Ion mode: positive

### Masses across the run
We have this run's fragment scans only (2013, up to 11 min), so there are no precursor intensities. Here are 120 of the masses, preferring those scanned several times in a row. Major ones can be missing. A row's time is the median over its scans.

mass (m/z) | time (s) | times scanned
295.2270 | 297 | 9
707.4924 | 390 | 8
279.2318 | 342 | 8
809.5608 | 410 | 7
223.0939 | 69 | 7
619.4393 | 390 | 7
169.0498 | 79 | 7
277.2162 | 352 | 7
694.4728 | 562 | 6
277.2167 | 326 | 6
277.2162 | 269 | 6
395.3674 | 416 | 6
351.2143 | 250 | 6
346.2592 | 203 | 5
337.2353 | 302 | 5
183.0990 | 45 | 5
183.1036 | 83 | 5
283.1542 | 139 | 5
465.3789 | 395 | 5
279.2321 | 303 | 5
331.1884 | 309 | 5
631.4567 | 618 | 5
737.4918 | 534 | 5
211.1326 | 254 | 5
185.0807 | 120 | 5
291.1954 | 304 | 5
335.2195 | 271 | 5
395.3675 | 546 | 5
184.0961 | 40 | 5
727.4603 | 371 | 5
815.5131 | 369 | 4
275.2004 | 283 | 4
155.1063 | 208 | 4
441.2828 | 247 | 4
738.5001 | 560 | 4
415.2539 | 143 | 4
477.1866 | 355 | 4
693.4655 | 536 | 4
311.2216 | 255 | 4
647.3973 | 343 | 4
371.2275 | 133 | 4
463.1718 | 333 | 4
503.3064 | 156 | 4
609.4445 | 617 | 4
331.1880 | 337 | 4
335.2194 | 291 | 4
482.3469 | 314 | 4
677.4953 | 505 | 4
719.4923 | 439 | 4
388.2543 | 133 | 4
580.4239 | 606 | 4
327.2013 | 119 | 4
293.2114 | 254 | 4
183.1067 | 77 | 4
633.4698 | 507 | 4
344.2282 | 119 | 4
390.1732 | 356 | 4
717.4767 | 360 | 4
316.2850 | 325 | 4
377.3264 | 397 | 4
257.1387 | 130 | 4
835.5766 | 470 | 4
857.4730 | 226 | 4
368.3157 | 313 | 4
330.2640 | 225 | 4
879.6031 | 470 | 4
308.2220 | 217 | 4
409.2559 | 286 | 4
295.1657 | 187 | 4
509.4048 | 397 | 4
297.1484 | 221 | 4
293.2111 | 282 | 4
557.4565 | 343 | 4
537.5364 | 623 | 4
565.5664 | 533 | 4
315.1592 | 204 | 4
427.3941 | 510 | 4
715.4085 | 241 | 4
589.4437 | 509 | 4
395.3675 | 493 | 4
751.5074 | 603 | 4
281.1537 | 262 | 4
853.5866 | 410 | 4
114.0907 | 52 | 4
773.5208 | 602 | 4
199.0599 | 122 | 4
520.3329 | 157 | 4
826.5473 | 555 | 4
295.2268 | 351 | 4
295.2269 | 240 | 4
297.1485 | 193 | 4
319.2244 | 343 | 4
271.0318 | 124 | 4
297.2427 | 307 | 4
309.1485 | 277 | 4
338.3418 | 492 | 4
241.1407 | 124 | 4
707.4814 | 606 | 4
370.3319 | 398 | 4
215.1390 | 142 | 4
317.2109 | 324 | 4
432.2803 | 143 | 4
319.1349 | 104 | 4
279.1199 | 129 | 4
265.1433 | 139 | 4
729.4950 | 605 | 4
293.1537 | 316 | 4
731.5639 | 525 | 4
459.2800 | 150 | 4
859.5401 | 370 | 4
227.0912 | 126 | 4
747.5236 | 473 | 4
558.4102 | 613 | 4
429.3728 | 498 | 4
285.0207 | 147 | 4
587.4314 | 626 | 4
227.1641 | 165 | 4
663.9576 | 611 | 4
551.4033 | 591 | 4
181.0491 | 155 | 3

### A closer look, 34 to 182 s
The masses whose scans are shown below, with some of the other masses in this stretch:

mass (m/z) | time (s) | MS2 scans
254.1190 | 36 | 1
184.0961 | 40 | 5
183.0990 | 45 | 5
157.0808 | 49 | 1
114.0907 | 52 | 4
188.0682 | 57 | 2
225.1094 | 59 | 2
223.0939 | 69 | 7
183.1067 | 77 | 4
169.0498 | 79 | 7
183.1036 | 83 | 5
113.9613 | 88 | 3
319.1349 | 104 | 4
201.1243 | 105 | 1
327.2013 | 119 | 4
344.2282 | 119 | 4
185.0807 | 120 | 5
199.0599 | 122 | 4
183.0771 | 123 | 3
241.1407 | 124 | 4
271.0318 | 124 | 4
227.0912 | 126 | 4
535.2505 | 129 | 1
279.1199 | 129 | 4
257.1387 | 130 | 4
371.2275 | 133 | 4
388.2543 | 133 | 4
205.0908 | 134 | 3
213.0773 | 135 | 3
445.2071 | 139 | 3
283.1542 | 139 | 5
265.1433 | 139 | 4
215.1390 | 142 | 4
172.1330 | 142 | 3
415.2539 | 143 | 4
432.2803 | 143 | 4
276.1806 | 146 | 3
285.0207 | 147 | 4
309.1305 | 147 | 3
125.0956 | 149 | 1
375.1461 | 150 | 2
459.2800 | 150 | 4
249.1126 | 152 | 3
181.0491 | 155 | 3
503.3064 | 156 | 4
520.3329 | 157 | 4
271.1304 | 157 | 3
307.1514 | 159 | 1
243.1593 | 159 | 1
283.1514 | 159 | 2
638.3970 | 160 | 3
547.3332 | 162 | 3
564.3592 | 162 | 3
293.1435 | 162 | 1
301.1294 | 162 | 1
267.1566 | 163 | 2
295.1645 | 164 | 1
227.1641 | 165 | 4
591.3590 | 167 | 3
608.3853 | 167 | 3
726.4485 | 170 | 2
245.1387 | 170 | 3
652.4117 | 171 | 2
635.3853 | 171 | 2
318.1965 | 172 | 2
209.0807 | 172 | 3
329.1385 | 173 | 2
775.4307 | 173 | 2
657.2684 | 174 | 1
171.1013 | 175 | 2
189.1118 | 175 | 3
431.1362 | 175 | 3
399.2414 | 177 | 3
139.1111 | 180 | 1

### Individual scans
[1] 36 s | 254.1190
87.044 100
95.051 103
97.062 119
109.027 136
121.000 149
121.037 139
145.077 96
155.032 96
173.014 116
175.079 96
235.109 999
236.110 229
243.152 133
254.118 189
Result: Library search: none. Formula: undetermined. Fragments with one fitting formula: 87.044 C4H7O2+.

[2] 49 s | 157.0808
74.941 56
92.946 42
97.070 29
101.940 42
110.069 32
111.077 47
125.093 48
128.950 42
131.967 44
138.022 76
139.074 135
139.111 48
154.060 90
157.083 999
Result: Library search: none. Formula: undetermined.

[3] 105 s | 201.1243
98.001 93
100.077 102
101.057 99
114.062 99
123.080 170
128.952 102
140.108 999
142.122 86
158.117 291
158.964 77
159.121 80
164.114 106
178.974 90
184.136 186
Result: Composition C9H17N2O3+; not identified further. A better scan would help confirm this.

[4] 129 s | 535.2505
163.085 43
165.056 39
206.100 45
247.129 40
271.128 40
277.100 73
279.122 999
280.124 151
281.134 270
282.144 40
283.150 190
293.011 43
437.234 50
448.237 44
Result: Tentatively 2-[4-(3-Hydroxypropyl)-2-methoxyphenoxy]-1,3-propanediol, COc1cc(CCCO)ccc1OC(CO)CO (C13H20O5, [2M+Na]+). This ion alone may not settle the call. Estimated probability 0.59.
Peaks:
247.129 C13H20NaO3+
277.100 C22H13+
279.122 C15H19O5+
281.134 C13H22NaO5+
283.150 C13H24NaO5+

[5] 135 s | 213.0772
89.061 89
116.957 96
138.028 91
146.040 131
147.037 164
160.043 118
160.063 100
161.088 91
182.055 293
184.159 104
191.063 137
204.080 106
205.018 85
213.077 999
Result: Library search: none. Formula: undetermined.

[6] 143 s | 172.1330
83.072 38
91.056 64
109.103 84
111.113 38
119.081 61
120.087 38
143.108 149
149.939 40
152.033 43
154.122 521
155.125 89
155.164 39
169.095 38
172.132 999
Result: Composition C9H18NO2+; not identified further. May be an in-source fragment. Estimated probability 0.99.
Peaks:
154.122 C9H16NO+ (H2O lost)
172.132 precursor

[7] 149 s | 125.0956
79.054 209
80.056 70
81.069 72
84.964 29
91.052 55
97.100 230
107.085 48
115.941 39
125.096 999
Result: Composition C8H13O+; not identified further. May be an in-source fragment. Estimated probability 0.96.
Peaks:
79.054 C6H7+ (C2H6O lost)
81.069 C6H9+ (C2H4O lost)
97.100 C7H13+ (CO lost)
107.085 C8H11+ (H2O lost)
125.096 precursor

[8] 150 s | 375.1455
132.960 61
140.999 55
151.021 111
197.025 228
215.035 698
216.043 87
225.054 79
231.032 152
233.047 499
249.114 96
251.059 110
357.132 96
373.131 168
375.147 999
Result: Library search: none. Formula candidates: C21H19N4O3+ 0.22. Neutral losses: H2O to 357.132.

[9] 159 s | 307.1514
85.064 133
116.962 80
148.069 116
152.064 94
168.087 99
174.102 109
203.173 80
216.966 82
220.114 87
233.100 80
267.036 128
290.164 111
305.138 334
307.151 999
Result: Tentative composition C15H24NaO5+. A better scan would help confirm this.

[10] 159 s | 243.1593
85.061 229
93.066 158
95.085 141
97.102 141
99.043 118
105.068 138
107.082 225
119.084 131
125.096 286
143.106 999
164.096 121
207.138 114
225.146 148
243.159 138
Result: Tentative composition C13H23O4+. Estimated probability 0.88.
Chance of each structure for C13H22O4 [M+H]+:
9-hydroxy-8-oxo-3-methyldodecan-4-olide, CCCC(O)C(=O)CCCC1OC(=O)CC1C 0.04
Spicifernin B, CCC(C)C(=O)CC(COC=O)C(C)C(C)=O 0.04
CCC1(C(C)O)CCC(C2(C)CCC(=O)O2)O1 0.03
other 0.89
Peaks:
95.085 C7H11+
99.043 C5H7O2+
125.096 C8H13O+
143.106 C8H15O2+
207.138 C13H19O2+ (2 H2O lost)
243.159 precursor

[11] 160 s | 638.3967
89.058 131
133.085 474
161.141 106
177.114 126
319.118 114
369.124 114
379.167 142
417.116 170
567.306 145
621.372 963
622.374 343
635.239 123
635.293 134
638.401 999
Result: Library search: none. Formula: undetermined. Fragments with one fitting formula: 133.085 C6H13O3+. Often a marker: 133.085 (polyethylene glycol unit); isomers are possible.

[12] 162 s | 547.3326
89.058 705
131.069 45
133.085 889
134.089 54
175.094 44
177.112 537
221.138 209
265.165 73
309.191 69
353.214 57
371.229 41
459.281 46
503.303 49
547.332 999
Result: Likely dodecaethylene glycol, OCCOCCOCCOCCOCCOCCOCCOCCOCCOCCOCCOCCO (C24H50O13, [M+H]+). Estimated probability 0.71.
Chance of each structure for C24H50O13 [M+H]+:
dodecaethylene glycol, OCCOCCOCCOCCOCCOCCOCCOCCOCCOCCOCCOCCO 0.71
other 0.29
Peaks:
89.058 C4H9O2+ (*CCOCCO)
131.069 C6H11O3+
133.085 C6H13O3+ (*CCOCCOCCO)
177.112 C8H17O4+ (*CCOCCOCCOCCO)
221.138 C10H21O5+ (*CCOCCOCCOCCOCCO)
353.214 C16H33O8+ (*CCOCCOCCOCCOCCOCCOCCOCCO)
503.303 C22H47O12+ (C2H4O lost)
547.332 precursor

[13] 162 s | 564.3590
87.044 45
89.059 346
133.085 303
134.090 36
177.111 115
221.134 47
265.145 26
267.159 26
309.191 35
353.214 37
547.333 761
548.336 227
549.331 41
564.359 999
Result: Comes out with scan 12, and the two masses fit one molecule, C24H50O13, as [M+H]+ there and [M+NH4]+ here. dodecaethylene glycol, OCCOCCOCCOCCOCCOCCOCCOCCOCCOCCOCCOCCO; C24H50O13, [M+NH4]+. No standard was run.

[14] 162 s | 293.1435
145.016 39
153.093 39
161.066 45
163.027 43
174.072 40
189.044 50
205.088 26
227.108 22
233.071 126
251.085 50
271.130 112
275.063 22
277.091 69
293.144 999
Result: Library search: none. Formula: undetermined.

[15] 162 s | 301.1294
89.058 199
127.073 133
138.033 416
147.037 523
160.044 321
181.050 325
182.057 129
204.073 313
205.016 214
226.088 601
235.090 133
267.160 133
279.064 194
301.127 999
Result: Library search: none. Formula: undetermined.

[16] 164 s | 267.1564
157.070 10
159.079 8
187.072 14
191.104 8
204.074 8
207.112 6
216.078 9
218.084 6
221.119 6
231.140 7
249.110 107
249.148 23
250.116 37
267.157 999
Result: Composition C13H24NaO4+; not identified further.

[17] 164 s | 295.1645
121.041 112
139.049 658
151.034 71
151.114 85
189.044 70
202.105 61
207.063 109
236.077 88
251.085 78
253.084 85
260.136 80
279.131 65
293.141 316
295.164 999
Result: Tentative composition C15H23N2O4+. A better scan would help confirm this.

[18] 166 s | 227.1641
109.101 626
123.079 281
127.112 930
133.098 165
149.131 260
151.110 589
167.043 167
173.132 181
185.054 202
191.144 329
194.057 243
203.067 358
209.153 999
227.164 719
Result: Ion C13H23O3+, likely [M+H]+ of C13H22O3; structure open. Estimated probability 0.92.
Peaks:
109.101 C8H13+
123.079 C8H11O+
127.112 C8H15O+
149.131 C11H17+ (C2H6O3 lost)
173.132 C13H17+ (3 H2O lost)
209.153 C13H21O2+ (H2O lost)
227.164 precursor

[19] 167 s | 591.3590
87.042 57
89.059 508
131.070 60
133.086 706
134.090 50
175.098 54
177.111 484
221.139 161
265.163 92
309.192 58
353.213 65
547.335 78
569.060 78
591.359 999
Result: HO-PEG13-OH, OCCOCCOCCOCCOCCOCCOCCOCCOCCOCCOCCOCCOCCO; C26H54O14, [M+H]+. No standard was run. Estimated probability 0.91.
Chance of each structure for C26H54O14 [M+H]+:
HO-PEG13-OH, OCCOCCOCCOCCOCCOCCOCCOCCOCCOCCOCCOCCOCCO 0.91
other 0.09
Peaks:
89.059 C4H9O2+ (*CCOCCO)
131.070 C6H11O3+
133.086 C6H13O3+ (*CCOCCOCCO)
177.111 C8H17O4+ (*CCOCCOCCOCCO)
265.163 C12H25O6+ (*CCOCCOCCOCCOCCOCCO)
591.359 precursor

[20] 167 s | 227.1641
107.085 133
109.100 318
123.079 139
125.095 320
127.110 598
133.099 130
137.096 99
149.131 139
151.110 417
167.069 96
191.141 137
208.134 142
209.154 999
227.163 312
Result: Ion C13H23O3+, likely [M+H]+ of C13H22O3; structure open. Estimated probability 0.92.
Peaks:
107.085 C8H11+
109.100 C8H13+
123.079 C8H11O+
125.095 C8H13O+
127.110 C8H15O+
137.096 C9H13O+ (C4H10O2 lost)
149.131 C11H17+ (C2H6O3 lost)
151.110 C10H15O+ (C3H8O2 lost)
209.154 C13H21O2+ (H2O lost)
227.163 precursor

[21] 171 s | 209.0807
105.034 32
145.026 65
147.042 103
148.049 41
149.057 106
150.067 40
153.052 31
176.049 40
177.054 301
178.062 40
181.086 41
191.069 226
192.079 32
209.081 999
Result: Composition C11H13O4+; not identified further. Estimated probability 1.00.
Peaks:
105.034 C7H5O+
150.067 C9H10O2+•
177.054 C10H9O3+ (CH4O lost)
178.062 C10H10O3+•
191.069 C11H11O3+ (H2O lost)
209.081 precursor

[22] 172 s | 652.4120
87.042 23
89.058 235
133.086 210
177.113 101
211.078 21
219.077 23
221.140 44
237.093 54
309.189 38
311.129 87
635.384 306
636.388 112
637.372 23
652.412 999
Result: Composition C28H62NO15+; not identified further. Estimated probability 0.99.
Peaks:
133.086 C6H13O3+
177.113 C11H15NO+•
221.140 C13H19NO2+•
309.189 C14H29O7+
635.384 C28H59O15+ (NH3 lost)
652.412 precursor

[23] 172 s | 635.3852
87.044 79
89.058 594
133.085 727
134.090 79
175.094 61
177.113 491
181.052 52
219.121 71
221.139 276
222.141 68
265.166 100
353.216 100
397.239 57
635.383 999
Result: Likely HO-PEG14-OH, OCCOCCOCCOCCOCCOCCOCCOCCOCCOCCOCCOCCOCCOCCO (C28H58O15, [M+H]+). A better scan would help confirm this. Estimated probability 0.78.
Chance of each structure for C28H58O15 [M+H]+:
HO-PEG14-OH, OCCOCCOCCOCCOCCOCCOCCOCCOCCOCCOCCOCCOCCOCCO 0.78
other 0.22
Peaks:
87.044 C4H7O2+
89.058 C4H9O2+ (*CCOCCO)
133.085 C6H13O3+ (*CCOCCOCCO)
219.121 C10H19O5+
353.216 C16H33O8+ (*CCOCCOCCOCCOCCOCCOCCOCCO)
635.383 precursor

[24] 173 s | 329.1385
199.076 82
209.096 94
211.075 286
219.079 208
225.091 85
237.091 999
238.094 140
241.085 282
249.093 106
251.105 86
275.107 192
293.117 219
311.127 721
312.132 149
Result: Ion C19H21O5+, likely [M+H]+ of C19H20O5; structure open. Estimated probability 0.96.
Peaks:
209.096 C15H13O+
211.075 C14H11O2+
219.079 C16H11O+
237.091 C16H13O2+ (C3H8O3 lost)
241.085 C15H13O3+ (C4H8O2 lost)
251.105 C17H15O2+ (C2H6O3 lost)
293.117 C19H17O3+ (2 H2O lost)
311.127 C19H19O4+ (H2O lost)

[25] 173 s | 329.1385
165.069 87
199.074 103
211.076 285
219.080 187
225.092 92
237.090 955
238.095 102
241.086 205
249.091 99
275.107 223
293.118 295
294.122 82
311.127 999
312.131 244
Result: Ion C19H21O5+, likely [M+H]+ of C19H20O5; structure open. Estimated probability 0.96.
Peaks:
165.069 C13H9+
199.074 C13H11O2+
219.080 C16H11O+
237.090 C16H13O2+ (C3H8O3 lost)
241.086 C15H13O3+ (C4H8O2 lost)
311.127 C19H19O4+ (H2O lost)

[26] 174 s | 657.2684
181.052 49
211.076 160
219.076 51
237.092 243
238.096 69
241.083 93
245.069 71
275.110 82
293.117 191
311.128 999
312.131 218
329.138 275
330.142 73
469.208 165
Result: Comes out with scan 24, and the two masses fit one molecule, C19H20O5, as [M+H]+ there and [2M+H]+ here. So this ion is probably C38H41O10+.

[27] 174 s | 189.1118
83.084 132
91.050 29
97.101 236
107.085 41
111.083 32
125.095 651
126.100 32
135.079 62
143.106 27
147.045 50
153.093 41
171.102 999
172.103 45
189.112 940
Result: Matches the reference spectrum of Azelaic acid. Formula C9H16O4, ion [M+H]+, structure C(CCCCC(=O)O)CCC(=O)O.
Peaks:
83.084 C6H11+
97.101 C7H13+ (C2H4O4 lost)
107.085 C8H11+
125.095 C8H13O+ (CH2O2 + H2O lost)
135.079 C9H11O+ (3 H2O lost)
143.106 C8H15O2+ (CH2O2 lost)
171.102 C9H15O3+ (H2O lost)
189.112 precursor

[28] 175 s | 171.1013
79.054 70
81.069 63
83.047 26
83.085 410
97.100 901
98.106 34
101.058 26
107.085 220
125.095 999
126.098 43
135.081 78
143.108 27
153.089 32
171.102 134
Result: Appears at about the same time as scan 27, and the two masses fit one molecule, C9H16O4, as [M+H]+ there and [M+H-H2O]+ here. So this ion is probably C9H15O3+.
Peaks:
79.054 C6H7+ (C3H8O3 lost)
81.069 C6H9+ (C3H6O3 lost)
83.085 C6H11+ (C3H4O3 lost)
97.100 C7H13+ (C2H2O3 lost)
107.085 C8H11+ (CH2O2 + H2O lost)
125.095 C8H13O+ (CH2O2 lost)
135.081 C9H11O+ (2 H2O lost)
171.102 precursor

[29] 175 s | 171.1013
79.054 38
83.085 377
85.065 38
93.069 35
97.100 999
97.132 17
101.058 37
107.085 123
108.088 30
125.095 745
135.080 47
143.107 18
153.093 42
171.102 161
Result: Comes out with scan 27, and together they fit one molecule, C9H16O4, as [M+H]+ there and [M+H-H2O]+ here. So this ion is probably C9H15O3+.
Peaks:
83.085 C6H11+ (C3H4O3 lost)
97.100 C7H13+ (C2H2O3 lost)
107.085 C8H11+ (CH2O2 + H2O lost)
125.095 C8H13O+ (CH2O2 lost)
135.080 C9H11O+ (2 H2O lost)
171.102 precursor

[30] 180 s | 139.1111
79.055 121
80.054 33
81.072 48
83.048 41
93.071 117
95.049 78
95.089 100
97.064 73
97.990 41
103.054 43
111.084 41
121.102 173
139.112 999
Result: Tentative composition C9H15O+. The call may need more than this one scan.

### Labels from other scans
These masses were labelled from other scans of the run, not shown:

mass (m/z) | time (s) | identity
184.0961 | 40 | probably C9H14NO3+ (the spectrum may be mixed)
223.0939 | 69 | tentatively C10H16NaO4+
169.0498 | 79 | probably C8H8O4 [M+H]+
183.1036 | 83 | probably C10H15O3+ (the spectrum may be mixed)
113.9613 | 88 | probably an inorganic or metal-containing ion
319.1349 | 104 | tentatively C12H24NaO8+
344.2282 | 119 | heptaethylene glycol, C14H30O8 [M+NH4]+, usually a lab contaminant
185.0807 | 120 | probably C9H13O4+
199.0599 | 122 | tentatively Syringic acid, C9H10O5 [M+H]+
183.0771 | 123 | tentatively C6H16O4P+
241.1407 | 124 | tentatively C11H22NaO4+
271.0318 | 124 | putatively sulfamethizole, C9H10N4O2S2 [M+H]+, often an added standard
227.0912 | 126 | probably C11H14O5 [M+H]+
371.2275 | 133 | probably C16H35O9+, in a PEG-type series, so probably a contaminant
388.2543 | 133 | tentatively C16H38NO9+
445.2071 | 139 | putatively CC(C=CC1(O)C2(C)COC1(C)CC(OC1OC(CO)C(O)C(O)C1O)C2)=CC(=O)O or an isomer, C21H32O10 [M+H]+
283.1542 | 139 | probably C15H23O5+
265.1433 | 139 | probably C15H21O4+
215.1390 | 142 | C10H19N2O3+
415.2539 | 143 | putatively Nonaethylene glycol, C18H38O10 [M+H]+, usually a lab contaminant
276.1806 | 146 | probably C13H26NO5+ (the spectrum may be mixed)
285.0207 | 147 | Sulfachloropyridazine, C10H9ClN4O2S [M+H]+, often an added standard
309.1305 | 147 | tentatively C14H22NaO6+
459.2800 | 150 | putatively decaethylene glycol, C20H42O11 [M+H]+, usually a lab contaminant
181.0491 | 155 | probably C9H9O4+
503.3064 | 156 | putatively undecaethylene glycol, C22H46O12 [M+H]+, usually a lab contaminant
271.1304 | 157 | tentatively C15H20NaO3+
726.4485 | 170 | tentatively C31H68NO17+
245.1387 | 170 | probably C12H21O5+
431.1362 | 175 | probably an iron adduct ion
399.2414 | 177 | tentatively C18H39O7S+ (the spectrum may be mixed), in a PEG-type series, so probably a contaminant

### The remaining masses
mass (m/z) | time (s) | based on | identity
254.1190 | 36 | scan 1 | unassigned
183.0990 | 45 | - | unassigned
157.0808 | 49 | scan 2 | unassigned
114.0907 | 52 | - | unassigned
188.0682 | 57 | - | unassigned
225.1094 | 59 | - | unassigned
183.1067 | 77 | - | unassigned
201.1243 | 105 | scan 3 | probably C9H17N2O3+
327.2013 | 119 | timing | probably [M+H]+ of the molecule that gives 344.2282 (heptaethylene glycol), usually a lab contaminant
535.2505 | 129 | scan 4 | tentatively 2-[4-(3-Hydroxypropyl)-2-methoxyphenoxy]-1,3-propanediol, C13H20O5 [2M+Na]+
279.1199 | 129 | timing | probably [M+Na]+ of the molecule that gives 535.2505 (C13H20O5)
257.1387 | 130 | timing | probably [M+H]+ of the molecule that gives 535.2505 (C13H20O5)
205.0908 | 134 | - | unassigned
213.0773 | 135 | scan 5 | unassigned
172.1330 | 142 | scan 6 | C9H18NO2+
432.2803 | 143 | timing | probably [M+NH4]+ of the molecule that gives 415.2539 (putatively Nonaethylene glycol), usually a lab contaminant
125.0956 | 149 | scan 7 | C8H13O+
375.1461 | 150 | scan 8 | unassigned
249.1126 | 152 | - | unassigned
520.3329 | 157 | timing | probably [M+NH4]+ of the molecule that gives 503.3064 (putatively undecaethylene glycol), usually a lab contaminant
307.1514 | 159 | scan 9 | tentatively C15H24NaO5+
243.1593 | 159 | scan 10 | tentatively C13H23O4+
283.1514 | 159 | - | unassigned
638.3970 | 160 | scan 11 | unassigned
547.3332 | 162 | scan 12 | likely dodecaethylene glycol, C24H50O13 [M+H]+, usually a lab contaminant
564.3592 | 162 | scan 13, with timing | probably [M+NH4]+ of the molecule that gives 547.3332 (likely dodecaethylene glycol), usually a lab contaminant
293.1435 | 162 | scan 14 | unassigned
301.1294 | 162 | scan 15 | unassigned
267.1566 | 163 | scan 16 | probably C13H24NaO4+
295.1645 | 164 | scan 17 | tentatively C15H23N2O4+
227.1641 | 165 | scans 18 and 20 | probably C13H22O3 [M+H]+
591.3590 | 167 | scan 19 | HO-PEG13-OH, C26H54O14 [M+H]+, usually a lab contaminant
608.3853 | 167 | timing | probably [M+NH4]+ of the molecule that gives 591.3590 (HO-PEG13-OH), usually a lab contaminant
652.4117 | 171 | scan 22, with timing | probably [M+NH4]+ of the molecule that gives 635.3853 (likely HO-PEG14-OH), usually a lab contaminant
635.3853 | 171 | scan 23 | likely HO-PEG14-OH, C28H58O15 [M+H]+, usually a lab contaminant
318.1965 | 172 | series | likely an ethoxylated polymer, in a series with steps of C2H4O
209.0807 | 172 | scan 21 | C11H13O4+
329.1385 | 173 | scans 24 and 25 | probably C19H20O5 [M+H]+
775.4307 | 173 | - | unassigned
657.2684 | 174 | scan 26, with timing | probably [2M+H]+ of the molecule that gives 329.1385 (C19H20O5)
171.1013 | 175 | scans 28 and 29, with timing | probably [M+H-H2O]+ of the molecule that gives 189.1118 (putatively Azelaic acid)
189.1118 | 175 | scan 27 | putatively Azelaic acid, C9H16O4 [M+H]+
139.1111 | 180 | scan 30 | tentatively C9H15O+

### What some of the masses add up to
- At 119 s, 2 masses probably come from one molecule, heptaethylene glycol (C14H30O8), usually a lab contaminant: 344.2282 [M+NH4]+ and 327.2013 [M+H]+.
- At 129 s, 3 masses probably come from one molecule, tentatively 2-[4-(3-Hydroxypropyl)-2-methoxyphenoxy]-1,3-propanediol (C13H20O5): 535.2505 [2M+Na]+, 257.1387 [M+H]+ and 279.1199 [M+Na]+.
- At 143 s, 2 masses probably come from one molecule, putatively Nonaethylene glycol (C18H38O10), usually a lab contaminant: 415.2539 [M+H]+ and 432.2803 [M+NH4]+.
- At 156 s, 2 masses probably come from one molecule, putatively undecaethylene glycol (C22H46O12), usually a lab contaminant: 503.3064 [M+H]+ and 520.3329 [M+NH4]+.
- At 162 s, 2 masses probably come from one molecule, likely dodecaethylene glycol (C24H50O13), usually a lab contaminant: 547.3332 [M+H]+ and 564.3592 [M+NH4]+.
- At 167 s, 2 masses probably come from one molecule, HO-PEG13-OH (C26H54O14), usually a lab contaminant: 591.3590 [M+H]+ and 608.3853 [M+NH4]+.
- At 171 s, 2 masses probably come from one molecule, likely HO-PEG14-OH (C28H58O15), usually a lab contaminant: 635.3853 [M+H]+ and 652.4117 [M+NH4]+.
- At 173 s, 2 masses probably come from one molecule, C19H20O5: 329.1385 [M+H]+ and 657.2684 [2M+H]+.
- At 175 s, 2 masses probably come from one molecule, putatively Azelaic acid (C9H16O4): 189.1118 [M+H]+ and 171.1013 [M+H-H2O]+.